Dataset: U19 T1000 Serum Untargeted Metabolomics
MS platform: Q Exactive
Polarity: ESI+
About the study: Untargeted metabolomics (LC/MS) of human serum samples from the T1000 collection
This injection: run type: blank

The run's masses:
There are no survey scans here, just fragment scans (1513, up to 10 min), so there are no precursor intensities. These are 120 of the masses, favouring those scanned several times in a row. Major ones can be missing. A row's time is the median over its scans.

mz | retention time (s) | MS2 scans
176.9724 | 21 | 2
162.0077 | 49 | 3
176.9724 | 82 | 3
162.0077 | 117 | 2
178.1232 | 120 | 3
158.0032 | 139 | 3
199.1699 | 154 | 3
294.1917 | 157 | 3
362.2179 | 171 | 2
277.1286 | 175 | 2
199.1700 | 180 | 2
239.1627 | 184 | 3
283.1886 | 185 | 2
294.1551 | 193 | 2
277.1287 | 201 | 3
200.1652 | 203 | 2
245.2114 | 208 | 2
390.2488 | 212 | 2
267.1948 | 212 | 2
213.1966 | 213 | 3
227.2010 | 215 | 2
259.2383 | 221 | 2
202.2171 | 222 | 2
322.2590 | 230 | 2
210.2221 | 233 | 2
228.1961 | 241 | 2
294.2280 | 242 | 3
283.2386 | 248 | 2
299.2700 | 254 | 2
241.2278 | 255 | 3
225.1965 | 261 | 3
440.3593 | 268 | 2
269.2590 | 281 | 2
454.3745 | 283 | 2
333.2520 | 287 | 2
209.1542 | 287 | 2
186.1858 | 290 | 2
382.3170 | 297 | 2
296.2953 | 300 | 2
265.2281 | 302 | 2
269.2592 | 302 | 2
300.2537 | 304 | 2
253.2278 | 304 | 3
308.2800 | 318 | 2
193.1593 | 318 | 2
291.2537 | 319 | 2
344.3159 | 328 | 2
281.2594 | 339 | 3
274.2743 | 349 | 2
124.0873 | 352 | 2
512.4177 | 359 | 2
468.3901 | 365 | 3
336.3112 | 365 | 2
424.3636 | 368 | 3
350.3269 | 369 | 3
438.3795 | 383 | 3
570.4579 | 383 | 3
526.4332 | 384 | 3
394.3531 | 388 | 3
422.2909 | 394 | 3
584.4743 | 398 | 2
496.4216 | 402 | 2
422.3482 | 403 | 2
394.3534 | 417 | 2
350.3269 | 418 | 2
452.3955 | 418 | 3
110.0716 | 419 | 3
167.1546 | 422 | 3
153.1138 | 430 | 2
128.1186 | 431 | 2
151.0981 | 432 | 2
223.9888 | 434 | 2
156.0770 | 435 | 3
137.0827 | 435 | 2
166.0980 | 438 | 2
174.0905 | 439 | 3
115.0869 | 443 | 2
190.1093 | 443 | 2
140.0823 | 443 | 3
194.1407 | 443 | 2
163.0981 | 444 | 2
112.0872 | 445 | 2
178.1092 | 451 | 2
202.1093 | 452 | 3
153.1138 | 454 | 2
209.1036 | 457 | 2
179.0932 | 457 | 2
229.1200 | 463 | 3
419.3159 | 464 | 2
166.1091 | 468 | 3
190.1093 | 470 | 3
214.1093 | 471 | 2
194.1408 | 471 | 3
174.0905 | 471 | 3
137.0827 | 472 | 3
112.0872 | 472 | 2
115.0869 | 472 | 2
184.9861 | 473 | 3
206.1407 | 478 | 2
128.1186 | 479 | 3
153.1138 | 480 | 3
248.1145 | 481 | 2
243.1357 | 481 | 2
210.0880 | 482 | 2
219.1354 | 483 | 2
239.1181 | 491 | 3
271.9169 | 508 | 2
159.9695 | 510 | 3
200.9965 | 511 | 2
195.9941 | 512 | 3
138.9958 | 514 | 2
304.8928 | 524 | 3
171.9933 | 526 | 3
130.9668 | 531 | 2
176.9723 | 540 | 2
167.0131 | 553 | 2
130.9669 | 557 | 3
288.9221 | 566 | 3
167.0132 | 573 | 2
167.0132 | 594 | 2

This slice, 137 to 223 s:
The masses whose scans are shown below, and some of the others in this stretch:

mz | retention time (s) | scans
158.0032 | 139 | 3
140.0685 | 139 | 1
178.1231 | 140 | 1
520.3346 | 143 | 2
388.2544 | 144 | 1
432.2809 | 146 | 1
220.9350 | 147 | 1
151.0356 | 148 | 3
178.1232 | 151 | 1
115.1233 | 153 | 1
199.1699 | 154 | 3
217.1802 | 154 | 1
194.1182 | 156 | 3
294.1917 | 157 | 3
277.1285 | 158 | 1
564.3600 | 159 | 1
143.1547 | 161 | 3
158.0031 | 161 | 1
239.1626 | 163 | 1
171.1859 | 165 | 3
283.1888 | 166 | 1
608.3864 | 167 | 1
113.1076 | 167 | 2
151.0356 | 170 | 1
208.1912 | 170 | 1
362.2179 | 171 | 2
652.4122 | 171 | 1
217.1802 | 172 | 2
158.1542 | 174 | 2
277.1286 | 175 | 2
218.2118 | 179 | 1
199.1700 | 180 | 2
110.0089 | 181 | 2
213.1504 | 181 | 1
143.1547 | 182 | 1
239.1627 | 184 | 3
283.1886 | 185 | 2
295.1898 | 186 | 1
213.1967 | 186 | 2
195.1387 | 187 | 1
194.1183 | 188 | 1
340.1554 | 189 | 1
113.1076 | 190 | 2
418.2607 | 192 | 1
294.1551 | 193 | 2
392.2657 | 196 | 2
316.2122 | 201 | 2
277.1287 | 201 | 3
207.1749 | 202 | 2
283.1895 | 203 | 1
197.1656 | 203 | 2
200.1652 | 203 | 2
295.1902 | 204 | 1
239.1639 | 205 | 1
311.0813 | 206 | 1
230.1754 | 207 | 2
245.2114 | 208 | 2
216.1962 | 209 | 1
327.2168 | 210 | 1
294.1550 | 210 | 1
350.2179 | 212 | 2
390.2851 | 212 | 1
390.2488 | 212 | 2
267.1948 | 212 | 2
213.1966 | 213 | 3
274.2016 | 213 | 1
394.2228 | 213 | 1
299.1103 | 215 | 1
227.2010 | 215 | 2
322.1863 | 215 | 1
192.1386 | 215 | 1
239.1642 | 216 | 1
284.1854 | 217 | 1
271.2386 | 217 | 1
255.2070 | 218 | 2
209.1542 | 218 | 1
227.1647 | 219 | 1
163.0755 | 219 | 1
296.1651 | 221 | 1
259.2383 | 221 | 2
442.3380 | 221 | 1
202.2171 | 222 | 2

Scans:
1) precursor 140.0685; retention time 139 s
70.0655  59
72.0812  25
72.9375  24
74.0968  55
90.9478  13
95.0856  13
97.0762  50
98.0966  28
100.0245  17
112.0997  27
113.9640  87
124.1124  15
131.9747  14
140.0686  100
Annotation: Fragments with one fitting formula: 72.0812 C4H10N+, 70.0655 C4H8N+. Possible markers: 70.0655 (proline immonium). No formula scored well. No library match.

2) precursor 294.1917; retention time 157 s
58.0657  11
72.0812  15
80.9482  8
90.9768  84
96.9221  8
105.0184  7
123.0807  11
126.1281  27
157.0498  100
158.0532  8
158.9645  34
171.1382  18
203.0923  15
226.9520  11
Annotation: Tentative composition C13H28NO6+. Estimated probability 0.69.
Peak formulas, by exact mass: 105.0184 C3H5O4+; 123.0807 C8H11O+; 157.0498 C7H9O4+; 171.1382 C10H19O2+

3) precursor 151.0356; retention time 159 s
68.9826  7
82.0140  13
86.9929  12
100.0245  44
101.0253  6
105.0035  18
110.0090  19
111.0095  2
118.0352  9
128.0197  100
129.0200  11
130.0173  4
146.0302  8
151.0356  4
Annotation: Probably not a sample metabolite as such: magnesium adduct ion, MgC5H7N2O2+. Estimated probability 0.79.

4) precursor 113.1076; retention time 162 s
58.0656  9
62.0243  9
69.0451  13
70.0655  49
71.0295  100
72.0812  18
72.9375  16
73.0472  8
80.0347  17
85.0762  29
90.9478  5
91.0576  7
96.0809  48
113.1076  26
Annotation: C6H13N2+; most likely C6H12N2 as [M+H]+. No structure assigned. Estimated probability 0.89.
Peak formulas, by exact mass: 58.0656 C3H8N+ (C3H5N lost); 69.0451 C3H5N2+ (C3H8 lost); 70.0655 C4H8N+ (C2H5N lost); 72.0812 C4H10N+ (C2H3N lost); 85.0762 C4H9N2+ (C2H4 lost); 96.0809 C6H10N+ (NH3 lost); 113.1076 precursor

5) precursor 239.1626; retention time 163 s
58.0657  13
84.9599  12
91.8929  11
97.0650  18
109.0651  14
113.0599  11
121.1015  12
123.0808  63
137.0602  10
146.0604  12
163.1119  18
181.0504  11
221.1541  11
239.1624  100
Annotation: C12H24NaO3+; most likely C12H24O3 as [M+Na]+. No structure assigned. This ion alone may not settle the call. Estimated probability 0.88.
Peak formulas, by exact mass: 97.0650 C6H9O+; 109.0651 C7H9O+; 113.0599 C6H9O2+; 121.1015 C9H13+; 123.0808 C8H11O+; 239.1624 precursor

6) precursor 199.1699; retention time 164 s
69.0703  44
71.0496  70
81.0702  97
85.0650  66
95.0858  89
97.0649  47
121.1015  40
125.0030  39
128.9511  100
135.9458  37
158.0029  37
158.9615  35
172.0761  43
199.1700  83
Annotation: C12H23O2+; most likely C12H22O2 as [M+H]+. No structure assigned. Estimated probability 0.74.
Peak formulas, by exact mass: 69.0703 C5H9+; 71.0496 C4H7O+; 81.0702 C6H9+; 85.0650 C5H9O+; 95.0858 C7H11+; 97.0649 C6H9O+; 121.1015 C9H13+; 199.1700 precursor

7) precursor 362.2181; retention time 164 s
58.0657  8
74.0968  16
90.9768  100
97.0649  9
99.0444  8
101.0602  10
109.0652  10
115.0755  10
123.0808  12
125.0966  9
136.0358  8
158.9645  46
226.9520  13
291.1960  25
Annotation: Tentative composition C17H32NO7+. This spectrum alone may not be enough to confirm it. Some main peaks are unassigned, so the spectrum may be mixed.

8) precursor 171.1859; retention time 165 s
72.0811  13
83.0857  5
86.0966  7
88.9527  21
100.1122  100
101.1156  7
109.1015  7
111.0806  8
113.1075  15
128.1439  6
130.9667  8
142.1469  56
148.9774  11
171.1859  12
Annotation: C10H23N2+; most likely C10H22N2 as [M+H]+. No structure assigned. Estimated probability 0.87.
Peak formulas, by exact mass: 72.0811 C4H10N+ (C6H13N lost); 83.0857 C6H11+ (C4H12N2 lost); 86.0966 C5H12N+ (C5H11N lost); 100.1122 C6H14N+ (C4H9N lost); 113.1075 C6H13N2+ (C4H10 lost); 128.1439 C8H18N+ (C2H5N lost); 171.1859 precursor
Candidates for C10H22N2 [M+H]+, with the chance of each: N,N,N',N'-tetraethylethene-1,2-diamine, CCN(C=CN(CC)CC)CC 17%; something else 83%

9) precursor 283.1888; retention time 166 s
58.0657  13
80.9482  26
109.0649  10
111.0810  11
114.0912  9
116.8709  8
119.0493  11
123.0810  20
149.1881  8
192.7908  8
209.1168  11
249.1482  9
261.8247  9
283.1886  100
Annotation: Fragments with one fitting formula: 109.0649 C7H9O+, 58.0657 C3H8N+. No formula scored well. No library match.

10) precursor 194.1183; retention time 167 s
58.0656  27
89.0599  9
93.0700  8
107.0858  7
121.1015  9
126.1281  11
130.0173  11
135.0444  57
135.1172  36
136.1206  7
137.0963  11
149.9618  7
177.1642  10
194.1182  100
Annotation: Tentative composition C11H16NO2+. Estimated probability 0.80.
Peak formulas, by exact mass: 58.0656 C3H8N+; 93.0700 C7H9+; 107.0858 C8H11+ (C3H5NO2 lost); 121.1015 C9H13+ (C2H3NO2 lost); 135.0444 C8H7O2+ (C3H9N lost); 135.1172 C10H15+ (CHNO2 lost); 137.0963 C9H13O+ (C2H3NO lost); 194.1182 precursor

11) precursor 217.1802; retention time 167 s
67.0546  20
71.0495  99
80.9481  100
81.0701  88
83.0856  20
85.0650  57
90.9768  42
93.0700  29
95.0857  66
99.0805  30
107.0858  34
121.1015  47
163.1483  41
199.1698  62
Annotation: C12H25O3+; most likely C12H24O3 as [M+H]+. No structure assigned. Estimated probability 0.95.
Peak formulas, by exact mass: 67.0546 C5H7+; 71.0495 C4H7O+; 81.0701 C6H9+; 83.0856 C6H11+; 85.0650 C5H9O+; 93.0700 C7H9+; 95.0857 C7H11+; 99.0805 C6H11O+; 107.0858 C8H11+; 121.1015 C9H13+; 163.1483 C12H19+ (3 H2O lost); 199.1698 C12H23O2+ (H2O lost)

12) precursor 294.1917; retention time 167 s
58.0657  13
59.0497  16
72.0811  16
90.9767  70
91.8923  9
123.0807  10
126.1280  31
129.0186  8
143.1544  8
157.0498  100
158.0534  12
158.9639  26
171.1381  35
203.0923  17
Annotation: Tentative composition C13H28NO6+. Estimated probability 0.69.
Peak formulas, by exact mass: 59.0497 C3H7O+; 123.0807 C8H11O+; 129.0186 C5H5O4+; 157.0498 C7H9O4+; 171.1381 C10H19O2+

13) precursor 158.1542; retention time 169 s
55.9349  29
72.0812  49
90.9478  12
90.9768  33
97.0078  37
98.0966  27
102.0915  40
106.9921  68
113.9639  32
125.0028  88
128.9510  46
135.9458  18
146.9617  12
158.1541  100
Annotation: Tentative composition C9H20NO+. Some main peaks are unassigned, so the spectrum may be mixed.

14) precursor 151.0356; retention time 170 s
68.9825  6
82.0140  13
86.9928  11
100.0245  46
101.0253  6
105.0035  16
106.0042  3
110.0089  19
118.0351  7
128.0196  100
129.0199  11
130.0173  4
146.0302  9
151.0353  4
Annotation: Probably not a sample metabolite as such: magnesium adduct ion, MgC5H7N2O2+. Estimated probability 0.79.

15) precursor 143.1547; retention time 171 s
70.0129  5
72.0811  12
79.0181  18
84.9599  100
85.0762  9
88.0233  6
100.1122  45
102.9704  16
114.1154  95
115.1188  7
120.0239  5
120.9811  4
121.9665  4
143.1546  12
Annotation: C8H19N2+; most likely C8H18N2 as [M+H]+. No structure assigned. Estimated probability 0.75.
Peak formulas, by exact mass: 72.0811 C4H10N+ (C4H9N lost); 85.0762 C4H9N2+ (C4H10 lost); 100.1122 C6H14N+ (C2H5N lost); 143.1546 precursor

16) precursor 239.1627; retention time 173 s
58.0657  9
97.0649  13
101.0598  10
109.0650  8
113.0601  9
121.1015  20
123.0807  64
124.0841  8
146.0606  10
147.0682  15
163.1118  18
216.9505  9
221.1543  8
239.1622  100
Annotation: Tentative composition C12H24NaO3+. This ion alone may not settle the call. Estimated probability 0.73.
Peak formulas, by exact mass: 97.0649 C6H9O+; 101.0598 C5H9O2+; 109.0650 C7H9O+; 113.0601 C6H9O2+; 121.1015 C9H13+; 123.0807 C8H11O+; 239.1622 precursor

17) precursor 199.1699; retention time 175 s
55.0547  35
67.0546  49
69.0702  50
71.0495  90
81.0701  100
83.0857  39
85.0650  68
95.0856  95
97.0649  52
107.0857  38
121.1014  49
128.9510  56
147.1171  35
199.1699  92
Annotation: C12H23O2+; most likely C12H22O2 as [M+H]+. No structure assigned. Estimated probability 0.74.
Peak formulas, by exact mass: 55.0547 C4H7+; 67.0546 C5H7+; 69.0702 C5H9+; 71.0495 C4H7O+; 81.0701 C6H9+; 83.0857 C6H11+; 85.0650 C5H9O+; 95.0856 C7H11+; 97.0649 C6H9O+; 107.0857 C8H11+; 121.1014 C9H13+; 147.1171 C11H15+; 199.1699 precursor

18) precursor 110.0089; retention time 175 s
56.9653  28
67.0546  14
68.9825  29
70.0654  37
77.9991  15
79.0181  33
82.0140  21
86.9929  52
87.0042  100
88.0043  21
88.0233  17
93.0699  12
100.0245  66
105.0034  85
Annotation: Probably not a sample metabolite as such: magnesium adduct ion, MgC3H4NO2+. Estimated probability 0.94.

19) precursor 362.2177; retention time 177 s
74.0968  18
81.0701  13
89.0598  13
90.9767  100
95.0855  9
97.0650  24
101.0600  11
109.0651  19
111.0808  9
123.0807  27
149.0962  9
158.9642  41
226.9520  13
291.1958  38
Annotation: Tentative composition C17H32NO7+. This spectrum alone may not be enough to confirm it. Some main peaks are unassigned, so the spectrum may be mixed.

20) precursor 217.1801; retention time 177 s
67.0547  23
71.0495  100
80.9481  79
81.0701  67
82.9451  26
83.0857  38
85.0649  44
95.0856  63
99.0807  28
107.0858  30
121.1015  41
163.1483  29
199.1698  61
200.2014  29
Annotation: C12H25O3+; most likely C12H24O3 as [M+H]+. No structure assigned. Estimated probability 0.95.
Peak formulas, by exact mass: 67.0547 C5H7+; 71.0495 C4H7O+; 81.0701 C6H9+; 83.0857 C6H11+; 85.0649 C5H9O+; 95.0856 C7H11+; 99.0807 C6H11O+; 107.0858 C8H11+; 121.1015 C9H13+; 163.1483 C12H19+ (3 H2O lost); 199.1698 C12H23O2+ (H2O lost)

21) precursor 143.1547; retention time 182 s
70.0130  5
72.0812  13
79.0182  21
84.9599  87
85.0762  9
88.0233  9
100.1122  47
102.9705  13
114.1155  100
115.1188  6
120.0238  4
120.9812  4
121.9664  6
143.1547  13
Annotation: C8H19N2+; most likely C8H18N2 as [M+H]+. No structure assigned. Estimated probability 0.75.
Peak formulas, by exact mass: 72.0812 C4H10N+ (C4H9N lost); 85.0762 C4H9N2+ (C4H10 lost); 100.1122 C6H14N+ (C2H5N lost); 143.1547 precursor

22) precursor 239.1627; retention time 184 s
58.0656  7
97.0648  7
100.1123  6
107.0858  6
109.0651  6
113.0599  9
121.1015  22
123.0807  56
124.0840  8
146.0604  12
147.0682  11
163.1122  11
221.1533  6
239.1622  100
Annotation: Mass differences fit H2O to 221.1533. Fragments with one fitting formula: 163.1122 C11H15O+, 123.0807 C8H11O+, 121.1015 C9H13+, 113.0599 C6H9O2+, 109.0651 C7H9O+, 107.0858 C8H11+, 100.1123 C6H14N+, 97.0648 C6H9O+, 58.0656 C3H8N+. No formula scored well. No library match. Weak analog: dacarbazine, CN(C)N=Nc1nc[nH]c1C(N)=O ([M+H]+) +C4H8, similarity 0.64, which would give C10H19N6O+.

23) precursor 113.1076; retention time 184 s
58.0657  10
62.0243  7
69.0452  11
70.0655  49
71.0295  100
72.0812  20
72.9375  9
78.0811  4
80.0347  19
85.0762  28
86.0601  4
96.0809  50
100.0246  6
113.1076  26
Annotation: C6H13N2+; most likely C6H12N2 as [M+H]+. No structure assigned. Estimated probability 0.90.
Peak formulas, by exact mass: 58.0657 C3H8N+ (C3H5N lost); 69.0452 C3H5N2+ (C3H8 lost); 70.0655 C4H8N+ (C2H5N lost); 72.0812 C4H10N+ (C2H3N lost); 85.0762 C4H9N2+ (C2H4 lost); 96.0809 C6H10N+ (NH3 lost); 113.1076 precursor

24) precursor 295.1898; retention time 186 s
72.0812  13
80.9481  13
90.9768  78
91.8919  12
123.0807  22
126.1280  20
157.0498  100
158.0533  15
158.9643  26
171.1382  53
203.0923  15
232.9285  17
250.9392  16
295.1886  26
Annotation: Fragments with one fitting formula: 171.1382 C10H19O2+, 157.0498 C7H9O4+, 126.1280 C8H16N+, 123.0807 C8H11O+, 72.0812 C4H10N+. No formula scored well. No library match.

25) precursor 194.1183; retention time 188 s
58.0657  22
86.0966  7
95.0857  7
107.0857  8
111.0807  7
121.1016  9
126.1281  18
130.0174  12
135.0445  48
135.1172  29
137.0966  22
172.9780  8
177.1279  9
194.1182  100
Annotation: C11H16NO2+; most likely C11H15NO2 as [M+H]+. No structure assigned. Estimated probability 0.80.
Peak formulas, by exact mass: 58.0657 C3H8N+; 86.0966 C5H12N+; 95.0857 C7H11+ (C4H5NO2 lost); 107.0857 C8H11+ (C3H5NO2 lost); 111.0807 C7H11O+ (C4H5NO lost); 121.1016 C9H13+ (C2H3NO2 lost); 135.0445 C8H7O2+ (C3H9N lost); 135.1172 C10H15+ (CHNO2 lost); 137.0966 C9H13O+ (C2H3NO lost); 194.1182 precursor

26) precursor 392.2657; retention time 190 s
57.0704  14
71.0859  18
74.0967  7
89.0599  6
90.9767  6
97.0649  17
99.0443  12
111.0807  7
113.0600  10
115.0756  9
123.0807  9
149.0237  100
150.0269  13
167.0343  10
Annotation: C19H38NO7+; most likely C19H34O7 as [M+NH4]+. No structure assigned. Estimated probability 0.85.
Peak formulas, by exact mass: 57.0704 C4H9+; 71.0859 C5H11+; 89.0599 C4H9O2+; 97.0649 C6H9O+; 99.0443 C5H7O2+; 111.0807 C7H11O+; 113.0600 C6H9O2+; 115.0756 C6H11O2+; 123.0807 C8H11O+; 149.0237 C8H5O3+; 167.0343 C8H7O4+

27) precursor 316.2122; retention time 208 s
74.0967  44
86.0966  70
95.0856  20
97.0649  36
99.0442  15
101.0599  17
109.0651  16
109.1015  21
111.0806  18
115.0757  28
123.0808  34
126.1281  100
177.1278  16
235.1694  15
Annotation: Tentative composition C16H30NO5+. Estimated probability 0.87.
Peak formulas, by exact mass: 74.0967 C4H12N+; 86.0966 C5H12N+; 95.0856 C7H11+; 97.0649 C6H9O+; 99.0442 C5H7O2+; 101.0599 C5H9O2+; 109.0651 C7H9O+; 109.1015 C8H13+; 111.0806 C7H11O+; 115.0757 C6H11O2+; 123.0808 C8H11O+; 126.1281 C8H16N+; 235.1694 C15H23O2+
Candidates, with the chance of each: Artemether, COC1OC2OC3(C)CCC4C(C)CCC(C1C)C24OO3 as [M+NH4]+ 25%; C=C1CC(C(O)C(=O)NC(CCCC)OCO)OC(C)C1C as [M+H]+ 4%; something else 71%

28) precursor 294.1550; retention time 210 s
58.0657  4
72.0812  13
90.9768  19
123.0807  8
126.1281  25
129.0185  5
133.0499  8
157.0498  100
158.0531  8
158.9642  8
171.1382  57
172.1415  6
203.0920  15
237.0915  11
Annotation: Composition C12H24NO7+; not identified further. Estimated probability 1.00.
Peak formulas, by exact mass: 123.0807 C8H11O+; 129.0185 C5H5O4+; 133.0499 C5H9O4+; 157.0498 C7H9O4+; 171.1382 C10H19O2+; 203.0920 C9H15O5+ (C3H9NO2 lost)

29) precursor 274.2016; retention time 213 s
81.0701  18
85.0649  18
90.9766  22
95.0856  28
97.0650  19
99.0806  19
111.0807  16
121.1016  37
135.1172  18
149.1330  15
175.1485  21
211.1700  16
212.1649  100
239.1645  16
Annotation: Composition C14H28NO4+; not identified further. Estimated probability 0.97.
Peak formulas, by exact mass: 81.0701 C6H9+; 85.0649 C5H9O+; 95.0856 C7H11+; 97.0650 C6H9O+; 99.0806 C6H11O+; 111.0807 C7H11O+; 121.1016 C9H13+; 135.1172 C10H15+; 149.1330 C11H17+; 175.1485 C13H19+; 211.1700 C13H23O2+ (CH5NO2 lost); 212.1649 C12H22NO2+ (C2H6O2 lost); 239.1645 C14H23O3+ (H2O + NH3 lost)

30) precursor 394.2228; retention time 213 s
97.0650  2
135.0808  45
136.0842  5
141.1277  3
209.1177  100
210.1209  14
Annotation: C21H28O6, seen as [M+NH4]+; assigned to Bisphenol A bis(2,3-dihydroxypropyl) ether, CC(C)(c1ccc(OCC(O)CO)cc1)c1ccc(OCC(O)CO)cc1. Estimated probability 0.91. Likely class: Benzene and substituted derivatives.
Peak formulas, by exact mass: 135.0808 C9H11O+; 209.1177 C12H17O3+ from *C(C)(C)c1ccc(OCC(O)CO)cc1
Candidates for C21H28O6 [M+NH4]+, with the chance of each: Bisphenol A bis(2,3-dihydroxypropyl) ether, CC(C)(c1ccc(OCC(O)CO)cc1)c1ccc(OCC(O)CO)cc1 91%; something else 9%

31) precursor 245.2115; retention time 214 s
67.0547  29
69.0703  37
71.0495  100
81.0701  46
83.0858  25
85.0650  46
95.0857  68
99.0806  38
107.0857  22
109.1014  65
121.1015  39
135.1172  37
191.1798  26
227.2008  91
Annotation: Composition C14H29O3+; not identified further. Estimated probability 0.99.
Peak formulas, by exact mass: 67.0547 C5H7+; 69.0703 C5H9+; 71.0495 C4H7O+; 81.0701 C6H9+; 83.0858 C6H11+; 85.0650 C5H9O+; 95.0857 C7H11+; 99.0806 C6H11O+; 107.0857 C8H11+; 109.1014 C8H13+; 121.1015 C9H13+; 191.1798 C14H23+ (3 H2O lost); 227.2008 C14H27O2+ (H2O lost)

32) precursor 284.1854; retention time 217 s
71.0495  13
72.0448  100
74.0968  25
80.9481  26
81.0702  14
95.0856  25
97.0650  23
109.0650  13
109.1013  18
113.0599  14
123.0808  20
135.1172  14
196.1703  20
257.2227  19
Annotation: Tentative composition C15H26NO4+. This ion alone may not settle the call. Estimated probability 0.68.
Peak formulas, by exact mass: 71.0495 C4H7O+; 72.0448 C3H6NO+; 74.0968 C4H12N+; 81.0702 C6H9+; 95.0856 C7H11+; 97.0650 C6H9O+; 109.0650 C7H9O+; 109.1013 C8H13+; 113.0599 C6H9O2+; 123.0808 C8H11O+; 135.1172 C10H15+; 196.1703 C12H22NO+ (C3H4O3 lost)

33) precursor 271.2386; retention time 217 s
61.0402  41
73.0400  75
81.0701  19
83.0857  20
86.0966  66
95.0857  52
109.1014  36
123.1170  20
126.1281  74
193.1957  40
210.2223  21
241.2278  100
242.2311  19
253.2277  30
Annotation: Best formula C15H30N2O2 as [M+H]+; not identified further.
Peak formulas, by exact mass: 73.0400 C2H5N2O+; 81.0701 C6H9+; 83.0857 C6H11+; 86.0966 C5H12N+; 95.0857 C7H11+; 109.1014 C8H13+; 123.1170 C9H15+; 126.1281 C8H16N+; 193.1957 C14H25+ (CH6N2O2 lost); 210.2223 C14H28N+ (CH3NO2 lost); 241.2278 C14H29N2O+ (CH2O lost); 253.2277 C15H29N2O+ (H2O lost)

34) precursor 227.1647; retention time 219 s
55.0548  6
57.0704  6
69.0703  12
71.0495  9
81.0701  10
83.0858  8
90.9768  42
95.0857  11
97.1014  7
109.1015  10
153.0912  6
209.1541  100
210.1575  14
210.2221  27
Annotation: C13H23O3+; most likely C13H22O3 as [M+H]+. No structure assigned. Estimated probability 0.94.
Peak formulas, by exact mass: 55.0548 C4H7+; 57.0704 C4H9+; 69.0703 C5H9+; 71.0495 C4H7O+; 81.0701 C6H9+; 83.0858 C6H11+; 95.0857 C7H11+; 97.1014 C7H13+; 109.1015 C8H13+; 153.0912 C9H13O2+ (C4H10O lost); 209.1541 C13H21O2+ (H2O lost)

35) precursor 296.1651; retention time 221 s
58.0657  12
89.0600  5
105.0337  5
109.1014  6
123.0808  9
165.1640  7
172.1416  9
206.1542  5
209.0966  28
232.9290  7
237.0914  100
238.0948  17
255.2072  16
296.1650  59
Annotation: Composition C19H22NO2+; not identified further. Estimated probability 0.99.
Peak formulas, by exact mass: 58.0657 C3H8N+; 105.0337 C7H5O+; 109.1014 C8H13+; 123.0808 C8H11O+; 209.0966 C15H13O+ (C4H9NO lost); 237.0914 C16H13O2+ (C3H9N lost); 296.1650 precursor

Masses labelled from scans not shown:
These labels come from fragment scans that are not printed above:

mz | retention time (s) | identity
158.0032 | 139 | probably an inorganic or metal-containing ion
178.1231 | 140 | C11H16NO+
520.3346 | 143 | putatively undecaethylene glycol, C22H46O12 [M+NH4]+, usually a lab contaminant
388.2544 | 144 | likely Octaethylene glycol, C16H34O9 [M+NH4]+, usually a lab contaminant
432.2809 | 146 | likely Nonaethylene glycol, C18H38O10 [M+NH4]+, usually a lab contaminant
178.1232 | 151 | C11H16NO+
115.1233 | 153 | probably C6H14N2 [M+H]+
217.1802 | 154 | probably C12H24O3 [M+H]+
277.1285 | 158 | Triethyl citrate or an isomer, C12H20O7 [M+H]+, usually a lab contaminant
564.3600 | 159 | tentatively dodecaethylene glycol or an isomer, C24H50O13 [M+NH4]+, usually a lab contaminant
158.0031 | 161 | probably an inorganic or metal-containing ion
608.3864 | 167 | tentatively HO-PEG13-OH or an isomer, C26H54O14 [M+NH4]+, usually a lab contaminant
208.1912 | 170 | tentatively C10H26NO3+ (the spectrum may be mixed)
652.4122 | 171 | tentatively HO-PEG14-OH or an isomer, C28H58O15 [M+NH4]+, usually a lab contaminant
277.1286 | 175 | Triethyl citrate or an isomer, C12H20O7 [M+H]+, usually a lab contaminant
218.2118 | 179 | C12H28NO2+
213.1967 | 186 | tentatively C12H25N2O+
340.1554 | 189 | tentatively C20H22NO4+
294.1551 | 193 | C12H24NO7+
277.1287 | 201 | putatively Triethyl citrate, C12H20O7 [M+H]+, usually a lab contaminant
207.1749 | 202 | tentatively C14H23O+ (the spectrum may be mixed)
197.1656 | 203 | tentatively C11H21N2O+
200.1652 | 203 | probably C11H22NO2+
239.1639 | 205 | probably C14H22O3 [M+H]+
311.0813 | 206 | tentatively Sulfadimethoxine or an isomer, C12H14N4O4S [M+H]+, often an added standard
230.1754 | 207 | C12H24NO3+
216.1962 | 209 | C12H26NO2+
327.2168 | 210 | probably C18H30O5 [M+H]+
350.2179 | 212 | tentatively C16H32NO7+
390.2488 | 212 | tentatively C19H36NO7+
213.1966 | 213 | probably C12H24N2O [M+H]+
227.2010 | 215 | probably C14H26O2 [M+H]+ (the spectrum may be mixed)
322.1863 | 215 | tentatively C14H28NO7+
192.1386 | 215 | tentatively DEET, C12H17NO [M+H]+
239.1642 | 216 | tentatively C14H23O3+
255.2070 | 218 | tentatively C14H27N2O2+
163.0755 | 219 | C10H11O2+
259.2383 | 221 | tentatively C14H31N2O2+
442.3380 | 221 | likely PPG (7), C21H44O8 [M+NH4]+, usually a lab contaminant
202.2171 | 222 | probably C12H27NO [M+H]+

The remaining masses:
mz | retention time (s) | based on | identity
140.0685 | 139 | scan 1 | no label
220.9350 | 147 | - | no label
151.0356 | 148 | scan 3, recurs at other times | probably a magnesium adduct ion (perhaps background, or a peak's tail)
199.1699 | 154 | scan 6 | probably C12H22O2 [M+H]+
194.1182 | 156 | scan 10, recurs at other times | tentatively C11H16NO2+ (perhaps background, or a peak's tail)
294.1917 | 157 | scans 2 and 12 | tentatively C13H28NO6+
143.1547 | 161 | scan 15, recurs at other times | probably C8H18N2 [M+H]+ (perhaps background, or a peak's tail)
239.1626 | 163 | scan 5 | probably C12H24O3 [M+Na]+
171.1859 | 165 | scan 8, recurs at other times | probably C10H22N2 [M+H]+ (perhaps background, or a peak's tail)
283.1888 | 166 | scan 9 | no label
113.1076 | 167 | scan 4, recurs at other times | probably C6H12N2 [M+H]+ (perhaps background, or a peak's tail)
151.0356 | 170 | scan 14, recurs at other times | probably a magnesium adduct ion (perhaps background, or a peak's tail)
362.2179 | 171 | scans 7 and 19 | tentatively C17H32NO7+ (the spectrum may be mixed)
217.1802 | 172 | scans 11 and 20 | probably C12H24O3 [M+H]+
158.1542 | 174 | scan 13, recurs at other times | tentatively C9H20NO+ (the spectrum may be mixed) (perhaps background, or a peak's tail)
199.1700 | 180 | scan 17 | probably C12H22O2 [M+H]+
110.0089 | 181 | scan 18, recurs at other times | probably a magnesium adduct ion (perhaps background, or a peak's tail)
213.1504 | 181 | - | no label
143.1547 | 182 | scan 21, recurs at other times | probably C8H18N2 [M+H]+ (perhaps background, or a peak's tail)
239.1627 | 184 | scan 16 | tentatively C12H24NaO3+
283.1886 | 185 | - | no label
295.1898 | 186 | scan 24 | no label
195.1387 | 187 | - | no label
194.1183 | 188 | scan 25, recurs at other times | probably C11H15NO2 [M+H]+ (perhaps background, or a peak's tail)
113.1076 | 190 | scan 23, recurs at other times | probably C6H12N2 [M+H]+ (perhaps background, or a peak's tail)
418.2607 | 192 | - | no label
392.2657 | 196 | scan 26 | probably C19H34O7 [M+NH4]+
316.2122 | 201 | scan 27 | tentatively C16H30NO5+
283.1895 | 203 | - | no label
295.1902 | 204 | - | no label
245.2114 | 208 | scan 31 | C14H29O3+
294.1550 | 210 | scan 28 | C12H24NO7+
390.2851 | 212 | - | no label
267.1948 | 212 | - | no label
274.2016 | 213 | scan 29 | C14H28NO4+
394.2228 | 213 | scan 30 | Bisphenol A bis(2,3-dihydroxypropyl) ether, C21H28O6 [M+NH4]+, usually a lab contaminant
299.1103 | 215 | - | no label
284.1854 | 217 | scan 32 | tentatively C15H26NO4+
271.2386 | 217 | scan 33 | probably C15H30N2O2 [M+H]+
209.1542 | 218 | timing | probably [M+H-H2O]+ of the molecule that gives 227.1647 (C13H22O3)
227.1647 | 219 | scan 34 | probably C13H22O3 [M+H]+
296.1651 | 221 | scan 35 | C19H22NO2+

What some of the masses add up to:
- At 219 s, 2 masses probably come from one molecule, C13H22O3: 227.1647 [M+H]+ and 209.1542 [M+H-H2O]+.